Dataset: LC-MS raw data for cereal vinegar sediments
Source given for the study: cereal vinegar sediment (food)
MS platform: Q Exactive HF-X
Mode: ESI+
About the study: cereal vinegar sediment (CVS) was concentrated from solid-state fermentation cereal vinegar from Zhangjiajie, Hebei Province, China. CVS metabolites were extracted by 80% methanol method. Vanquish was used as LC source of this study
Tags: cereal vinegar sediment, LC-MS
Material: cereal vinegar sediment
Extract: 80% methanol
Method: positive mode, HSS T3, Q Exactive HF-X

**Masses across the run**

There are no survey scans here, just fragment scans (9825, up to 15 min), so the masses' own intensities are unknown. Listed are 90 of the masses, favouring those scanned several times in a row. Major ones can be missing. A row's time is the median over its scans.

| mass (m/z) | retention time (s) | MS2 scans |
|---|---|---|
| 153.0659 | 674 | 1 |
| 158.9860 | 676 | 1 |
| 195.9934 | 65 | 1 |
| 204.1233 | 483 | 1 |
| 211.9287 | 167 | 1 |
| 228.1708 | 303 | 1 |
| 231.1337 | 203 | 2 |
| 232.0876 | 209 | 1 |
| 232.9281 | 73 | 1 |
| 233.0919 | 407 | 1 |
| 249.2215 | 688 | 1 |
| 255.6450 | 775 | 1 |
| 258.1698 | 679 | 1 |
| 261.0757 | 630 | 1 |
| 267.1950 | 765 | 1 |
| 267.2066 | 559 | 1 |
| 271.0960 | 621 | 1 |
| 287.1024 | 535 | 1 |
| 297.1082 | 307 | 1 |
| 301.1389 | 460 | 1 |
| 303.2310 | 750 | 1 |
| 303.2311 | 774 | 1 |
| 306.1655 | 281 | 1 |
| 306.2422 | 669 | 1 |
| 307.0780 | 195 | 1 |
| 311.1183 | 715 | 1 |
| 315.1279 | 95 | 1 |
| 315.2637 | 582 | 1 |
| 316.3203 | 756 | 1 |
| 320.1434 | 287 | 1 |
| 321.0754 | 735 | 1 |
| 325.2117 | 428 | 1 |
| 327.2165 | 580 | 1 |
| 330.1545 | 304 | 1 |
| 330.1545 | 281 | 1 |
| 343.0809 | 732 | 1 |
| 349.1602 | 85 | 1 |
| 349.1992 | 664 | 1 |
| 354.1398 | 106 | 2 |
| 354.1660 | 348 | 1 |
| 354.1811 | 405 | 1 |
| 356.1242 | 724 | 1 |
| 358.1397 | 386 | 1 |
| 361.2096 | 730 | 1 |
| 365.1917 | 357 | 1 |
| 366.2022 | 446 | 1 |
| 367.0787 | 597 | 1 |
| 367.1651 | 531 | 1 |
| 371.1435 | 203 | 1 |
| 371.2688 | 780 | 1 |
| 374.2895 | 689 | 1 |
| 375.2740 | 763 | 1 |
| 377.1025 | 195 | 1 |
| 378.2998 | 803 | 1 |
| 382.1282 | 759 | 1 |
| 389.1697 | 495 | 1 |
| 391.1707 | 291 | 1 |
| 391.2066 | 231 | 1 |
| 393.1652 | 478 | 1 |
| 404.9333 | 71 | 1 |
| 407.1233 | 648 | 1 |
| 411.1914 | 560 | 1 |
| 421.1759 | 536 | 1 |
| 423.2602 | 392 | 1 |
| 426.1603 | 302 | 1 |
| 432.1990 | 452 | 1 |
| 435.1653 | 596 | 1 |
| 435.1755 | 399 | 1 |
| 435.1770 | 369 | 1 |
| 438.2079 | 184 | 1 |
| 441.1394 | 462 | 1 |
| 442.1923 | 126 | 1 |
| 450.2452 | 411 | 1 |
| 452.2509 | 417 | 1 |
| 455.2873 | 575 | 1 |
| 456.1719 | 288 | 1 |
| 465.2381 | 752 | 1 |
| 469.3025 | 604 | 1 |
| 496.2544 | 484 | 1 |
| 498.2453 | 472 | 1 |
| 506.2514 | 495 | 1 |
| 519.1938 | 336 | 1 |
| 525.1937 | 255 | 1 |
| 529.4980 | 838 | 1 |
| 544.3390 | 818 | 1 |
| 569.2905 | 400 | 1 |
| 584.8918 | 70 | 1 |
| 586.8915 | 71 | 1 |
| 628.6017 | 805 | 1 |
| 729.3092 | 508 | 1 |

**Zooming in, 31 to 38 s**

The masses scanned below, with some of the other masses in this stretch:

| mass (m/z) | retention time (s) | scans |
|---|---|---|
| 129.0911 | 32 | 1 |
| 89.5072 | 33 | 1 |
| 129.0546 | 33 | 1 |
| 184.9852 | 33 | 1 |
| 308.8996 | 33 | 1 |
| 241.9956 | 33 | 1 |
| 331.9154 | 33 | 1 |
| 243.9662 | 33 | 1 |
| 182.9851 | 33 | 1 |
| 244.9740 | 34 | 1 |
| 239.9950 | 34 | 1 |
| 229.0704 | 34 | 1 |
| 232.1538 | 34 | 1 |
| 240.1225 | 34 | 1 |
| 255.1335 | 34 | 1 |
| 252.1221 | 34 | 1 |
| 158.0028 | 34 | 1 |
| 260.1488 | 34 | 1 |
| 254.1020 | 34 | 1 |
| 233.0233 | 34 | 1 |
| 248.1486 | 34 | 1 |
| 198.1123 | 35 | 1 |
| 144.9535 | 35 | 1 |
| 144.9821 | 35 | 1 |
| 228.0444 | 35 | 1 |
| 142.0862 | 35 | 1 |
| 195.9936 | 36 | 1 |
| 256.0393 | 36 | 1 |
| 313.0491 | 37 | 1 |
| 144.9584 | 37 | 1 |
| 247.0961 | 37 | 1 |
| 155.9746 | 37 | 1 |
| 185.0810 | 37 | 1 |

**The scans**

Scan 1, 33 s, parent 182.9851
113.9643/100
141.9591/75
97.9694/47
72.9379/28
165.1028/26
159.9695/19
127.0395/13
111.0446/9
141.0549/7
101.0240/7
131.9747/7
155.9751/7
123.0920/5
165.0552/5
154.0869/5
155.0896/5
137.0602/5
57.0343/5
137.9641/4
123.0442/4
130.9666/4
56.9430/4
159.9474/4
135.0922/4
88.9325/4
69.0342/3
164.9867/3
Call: Reads as inorganic or metal-containing ion. Estimated probability 0.80.

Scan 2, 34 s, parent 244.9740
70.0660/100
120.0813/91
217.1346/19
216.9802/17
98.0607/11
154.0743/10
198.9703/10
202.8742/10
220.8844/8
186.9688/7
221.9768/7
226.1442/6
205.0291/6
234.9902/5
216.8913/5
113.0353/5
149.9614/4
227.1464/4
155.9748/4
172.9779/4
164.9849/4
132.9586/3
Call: Precursor loses CO to 216.9802, CH2O2 to 198.9703.

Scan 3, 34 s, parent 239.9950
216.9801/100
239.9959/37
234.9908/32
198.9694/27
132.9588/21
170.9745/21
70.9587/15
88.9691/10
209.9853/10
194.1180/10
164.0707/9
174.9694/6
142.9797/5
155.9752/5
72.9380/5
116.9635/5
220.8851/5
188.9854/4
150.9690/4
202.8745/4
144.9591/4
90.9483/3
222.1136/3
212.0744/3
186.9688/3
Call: Reads as inorganic or metal-containing ion. Estimated probability 0.80.

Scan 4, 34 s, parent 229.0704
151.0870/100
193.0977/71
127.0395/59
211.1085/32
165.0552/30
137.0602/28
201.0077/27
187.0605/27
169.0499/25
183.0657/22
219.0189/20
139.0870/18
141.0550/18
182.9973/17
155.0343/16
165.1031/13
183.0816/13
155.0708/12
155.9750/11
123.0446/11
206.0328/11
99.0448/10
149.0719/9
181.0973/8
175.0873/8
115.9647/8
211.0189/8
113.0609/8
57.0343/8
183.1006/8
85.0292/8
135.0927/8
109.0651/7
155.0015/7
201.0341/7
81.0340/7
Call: Ion formula probably C10H13O6+.

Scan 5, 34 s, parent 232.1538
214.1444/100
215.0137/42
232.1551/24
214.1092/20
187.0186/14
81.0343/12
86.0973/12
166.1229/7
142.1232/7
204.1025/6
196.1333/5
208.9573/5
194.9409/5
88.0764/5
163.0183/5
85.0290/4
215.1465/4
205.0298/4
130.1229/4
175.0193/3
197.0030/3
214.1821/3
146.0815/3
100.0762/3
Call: Ion formula probably C11H22NO4+. Estimated probability 0.78.
Peak assignments: 81.0343 = C5H5O+ | 85.0290 = C4H5O2+ | 86.0973 = C5H12N+ | 88.0764 = C4H10NO+ | 142.1232 = C8H16NO+ (C3H6O3 lost) | 166.1229 = C10H16NO+ | 196.1333 = C11H18NO2+ (2 H2O lost) | 214.1444 = C11H20NO3+ (H2O lost) | 232.1551 = C11H22NO4+ (precursor)

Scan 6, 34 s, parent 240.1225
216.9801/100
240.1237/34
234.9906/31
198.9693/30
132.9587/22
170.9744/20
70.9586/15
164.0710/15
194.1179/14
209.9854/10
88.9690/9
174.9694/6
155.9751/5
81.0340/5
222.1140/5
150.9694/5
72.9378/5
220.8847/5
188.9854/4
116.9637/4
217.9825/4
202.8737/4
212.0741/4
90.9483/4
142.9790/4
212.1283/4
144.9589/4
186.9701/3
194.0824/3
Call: Precursor loses CH2O2 to 194.1179. Fragments with one fitting formula: 81.0340 C5H5O+.

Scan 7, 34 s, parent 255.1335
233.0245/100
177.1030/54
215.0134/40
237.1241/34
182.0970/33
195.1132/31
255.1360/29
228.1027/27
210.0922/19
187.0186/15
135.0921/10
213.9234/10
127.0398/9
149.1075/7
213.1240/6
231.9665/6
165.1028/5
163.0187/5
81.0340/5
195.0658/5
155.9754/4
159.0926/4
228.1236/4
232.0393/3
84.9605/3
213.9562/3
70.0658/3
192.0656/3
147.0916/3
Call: Ion formula probably C12H19N2O4+. Some main peaks are unassigned, so the spectrum may be mixed.

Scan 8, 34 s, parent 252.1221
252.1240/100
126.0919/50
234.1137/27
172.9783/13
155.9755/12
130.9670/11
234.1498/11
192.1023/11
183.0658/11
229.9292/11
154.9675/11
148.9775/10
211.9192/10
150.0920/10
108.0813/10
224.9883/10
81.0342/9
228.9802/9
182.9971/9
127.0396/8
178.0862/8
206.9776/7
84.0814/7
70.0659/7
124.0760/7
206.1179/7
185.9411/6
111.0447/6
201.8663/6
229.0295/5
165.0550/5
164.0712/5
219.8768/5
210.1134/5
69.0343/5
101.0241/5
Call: Precursor loses H2O to 234.1137, C2H2O to 210.1134, CH2O2 to 206.1179, C2H4O2 to 192.1023. Fragments with one fitting formula: 150.0920 C9H12NO+, 127.0396 C6H7O3+, 126.0919 C7H12NO+, 124.0760 C7H10NO+, 111.0447 C6H7O2+, 108.0813 C7H10N+, 101.0241 C4H5O3+, 84.0814 C5H10N+, 81.0342 C5H5O+, 70.0659 C4H8N+, 69.0343 C4H5O+. Ranked ion formulas (unconfirmed): C13H18NO4+ 0.49.

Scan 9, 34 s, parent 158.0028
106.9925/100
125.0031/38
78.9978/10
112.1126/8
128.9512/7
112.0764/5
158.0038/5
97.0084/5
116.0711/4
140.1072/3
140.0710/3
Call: Unassigned.

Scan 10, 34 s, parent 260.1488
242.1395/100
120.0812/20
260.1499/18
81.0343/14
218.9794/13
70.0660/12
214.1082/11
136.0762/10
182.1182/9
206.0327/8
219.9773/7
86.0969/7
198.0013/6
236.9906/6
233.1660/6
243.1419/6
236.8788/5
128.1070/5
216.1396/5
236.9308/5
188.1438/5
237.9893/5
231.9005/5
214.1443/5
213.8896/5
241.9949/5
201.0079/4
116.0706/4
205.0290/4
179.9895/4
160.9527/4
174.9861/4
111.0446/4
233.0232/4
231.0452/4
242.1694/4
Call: C12H22NO5+; most likely C12H21NO5 as [M+H]+. No structure assigned. Estimated probability 0.82.
Peak assignments: 70.0660 = C4H8N+ | 81.0343 = C5H5O+ | 86.0969 = C5H12N+ | 116.0706 = C5H10NO2+ | 120.0812 = C8H10N+ | 128.1070 = C7H14NO+ | 136.0762 = C8H10NO+ | 182.1182 = C10H16NO2+ (C2H6O3 lost) | 214.1082 = C10H16NO4+ (C2H6O lost) | 214.1443 = C11H20NO3+ (CH2O2 lost) | 242.1395 = C12H20NO4+ (H2O lost) | 260.1499 = C12H22NO5+ (precursor)

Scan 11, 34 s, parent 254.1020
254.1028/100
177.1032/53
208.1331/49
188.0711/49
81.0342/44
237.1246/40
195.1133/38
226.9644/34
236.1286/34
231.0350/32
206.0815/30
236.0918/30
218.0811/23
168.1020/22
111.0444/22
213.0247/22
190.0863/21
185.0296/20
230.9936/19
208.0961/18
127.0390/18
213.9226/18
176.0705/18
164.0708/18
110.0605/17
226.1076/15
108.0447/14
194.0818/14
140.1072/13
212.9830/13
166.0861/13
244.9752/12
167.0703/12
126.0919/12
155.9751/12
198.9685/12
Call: Composition C12H16NO5+; not identified further. Another ion of the same compound would help confirm this.

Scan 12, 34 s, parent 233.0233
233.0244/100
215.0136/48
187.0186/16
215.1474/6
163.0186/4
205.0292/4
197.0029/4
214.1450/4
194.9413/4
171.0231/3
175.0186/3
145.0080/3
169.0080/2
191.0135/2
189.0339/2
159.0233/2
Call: Precursor loses H2O to 215.0136, CH2O2 to 187.0186. Ranked ion formulas (unconfirmed): C7H9N2O5S+ 0.28.

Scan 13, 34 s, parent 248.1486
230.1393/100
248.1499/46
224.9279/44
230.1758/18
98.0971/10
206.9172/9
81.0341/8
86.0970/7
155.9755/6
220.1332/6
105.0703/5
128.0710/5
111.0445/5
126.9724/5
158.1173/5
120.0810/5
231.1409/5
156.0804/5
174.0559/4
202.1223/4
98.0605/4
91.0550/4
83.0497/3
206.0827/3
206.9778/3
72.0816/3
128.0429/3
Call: Composition C11H22NO5+; not identified further. Another ion of the same compound would help confirm this. Estimated probability 0.92.
Peak assignments: 81.0341 = C5H5O+ | 86.0970 = C5H12N+ | 98.0971 = C6H12N+ | 105.0703 = C8H9+ | 111.0445 = C6H7O2+ | 120.0810 = C8H10N+ | 128.0710 = C6H10NO2+ | 158.1173 = C8H16NO2+ (C3H6O3 lost) | 230.1393 = C11H20NO4+ (H2O lost) | 248.1499 = C11H22NO5+ (precursor)

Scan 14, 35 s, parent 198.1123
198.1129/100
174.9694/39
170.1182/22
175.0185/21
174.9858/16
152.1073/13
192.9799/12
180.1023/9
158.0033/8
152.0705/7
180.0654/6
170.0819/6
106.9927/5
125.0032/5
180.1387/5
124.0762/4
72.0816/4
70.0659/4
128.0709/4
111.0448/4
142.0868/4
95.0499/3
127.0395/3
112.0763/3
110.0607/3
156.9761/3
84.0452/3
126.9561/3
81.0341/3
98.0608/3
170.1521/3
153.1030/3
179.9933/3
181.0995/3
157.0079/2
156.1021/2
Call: Ion formula probably C10H16NO3+.

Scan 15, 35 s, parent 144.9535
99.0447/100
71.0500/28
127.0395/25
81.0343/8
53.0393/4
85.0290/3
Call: No confident match or formula.

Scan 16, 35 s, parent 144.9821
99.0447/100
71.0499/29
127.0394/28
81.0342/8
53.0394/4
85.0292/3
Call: No annotation.

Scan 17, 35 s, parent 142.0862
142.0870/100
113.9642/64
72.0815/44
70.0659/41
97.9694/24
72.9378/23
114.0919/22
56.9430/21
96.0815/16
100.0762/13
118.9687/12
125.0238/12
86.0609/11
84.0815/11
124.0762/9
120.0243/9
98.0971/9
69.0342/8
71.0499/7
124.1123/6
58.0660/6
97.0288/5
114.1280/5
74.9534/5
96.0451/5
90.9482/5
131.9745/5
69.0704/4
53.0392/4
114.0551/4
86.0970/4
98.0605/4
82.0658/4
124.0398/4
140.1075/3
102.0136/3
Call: Composition C7H12NO2+; not identified further. Estimated probability 0.91.
Peak assignments: 53.0392 = C4H5+ (C3H7NO2 lost) | 58.0660 = C3H8N+ (C4H4O2 lost) | 69.0342 = C4H5O+ (C3H7NO lost) | 69.0704 = C5H9+ (C2H3NO2 lost) | 70.0659 = C4H8N+ (C3H4O2 lost) | 71.0499 = C4H7O+ (C3H5NO lost) | 72.0815 = C4H10N+ (C3H2O2 lost) | 82.0658 = C5H8N+ (C2H4O2 lost) | 84.0815 = C5H10N+ (C2H2O2 lost) | 86.0609 = C4H8NO+ (C3H4O lost) | 86.0970 = C5H12N+ (C2O2 lost) | 96.0451 = C5H6NO+ (C2H6O lost) | 96.0815 = C6H10N+ (CH2O2 lost) | 97.0288 = C5H5O2+ (C2H7N lost) | 98.0605 = C5H8NO+ (C2H4O lost) | 98.0971 = C6H12N+ (CO2 lost) | 100.0762 = C5H10NO+ (C2H2O lost) | 114.0551 = C5H8NO2+ (C2H4 lost) | 114.0919 = C6H12NO+ (CO lost) | 124.0762 = C7H10NO+ (H2O lost) | 142.0870 = C7H12NO2+ (precursor)

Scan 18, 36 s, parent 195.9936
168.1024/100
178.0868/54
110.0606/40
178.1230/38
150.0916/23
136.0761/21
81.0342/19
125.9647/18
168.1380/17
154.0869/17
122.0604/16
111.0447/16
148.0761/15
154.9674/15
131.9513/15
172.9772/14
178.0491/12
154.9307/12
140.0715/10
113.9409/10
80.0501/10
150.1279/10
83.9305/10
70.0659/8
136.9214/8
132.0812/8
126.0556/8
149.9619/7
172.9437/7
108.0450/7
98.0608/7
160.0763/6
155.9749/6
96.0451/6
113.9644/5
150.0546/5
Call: Unknown.

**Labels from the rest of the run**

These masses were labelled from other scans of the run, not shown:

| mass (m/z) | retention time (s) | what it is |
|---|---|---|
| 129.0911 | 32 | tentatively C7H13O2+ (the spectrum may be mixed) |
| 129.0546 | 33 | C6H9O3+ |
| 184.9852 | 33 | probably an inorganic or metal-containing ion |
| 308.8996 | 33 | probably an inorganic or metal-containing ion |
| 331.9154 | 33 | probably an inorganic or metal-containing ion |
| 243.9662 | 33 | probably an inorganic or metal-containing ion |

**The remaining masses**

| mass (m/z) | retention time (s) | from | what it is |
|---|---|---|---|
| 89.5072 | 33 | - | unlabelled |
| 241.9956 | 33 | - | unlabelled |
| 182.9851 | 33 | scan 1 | probably an inorganic or metal-containing ion |
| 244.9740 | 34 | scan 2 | unlabelled |
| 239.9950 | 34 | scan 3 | probably an inorganic or metal-containing ion |
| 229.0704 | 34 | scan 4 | tentatively C10H13O6+ |
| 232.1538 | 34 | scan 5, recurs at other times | tentatively C11H22NO4+ (perhaps background, or a peak's tail) |
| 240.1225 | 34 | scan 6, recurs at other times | unlabelled (perhaps background, or a peak's tail) |
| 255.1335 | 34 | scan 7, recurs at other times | tentatively C12H19N2O4+ (the spectrum may be mixed) (perhaps background, or a peak's tail) |
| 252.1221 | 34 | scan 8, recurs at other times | unlabelled (perhaps background, or a peak's tail) |
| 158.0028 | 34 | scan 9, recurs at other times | unlabelled (perhaps background, or a peak's tail) |
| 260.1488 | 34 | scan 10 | probably C12H21NO5 [M+H]+ |
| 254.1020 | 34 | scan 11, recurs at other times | probably C12H16NO5+ (perhaps background, or a peak's tail) |
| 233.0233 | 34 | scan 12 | unlabelled |
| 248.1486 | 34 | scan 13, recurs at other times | probably C11H22NO5+ (perhaps background, or a peak's tail) |
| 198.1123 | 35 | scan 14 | tentatively C10H16NO3+ |
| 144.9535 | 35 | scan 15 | unlabelled |
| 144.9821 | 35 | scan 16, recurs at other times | unlabelled (perhaps background, or a peak's tail) |
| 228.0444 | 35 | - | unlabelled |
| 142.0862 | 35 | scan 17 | C7H12NO2+ |
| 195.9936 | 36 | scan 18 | unlabelled |
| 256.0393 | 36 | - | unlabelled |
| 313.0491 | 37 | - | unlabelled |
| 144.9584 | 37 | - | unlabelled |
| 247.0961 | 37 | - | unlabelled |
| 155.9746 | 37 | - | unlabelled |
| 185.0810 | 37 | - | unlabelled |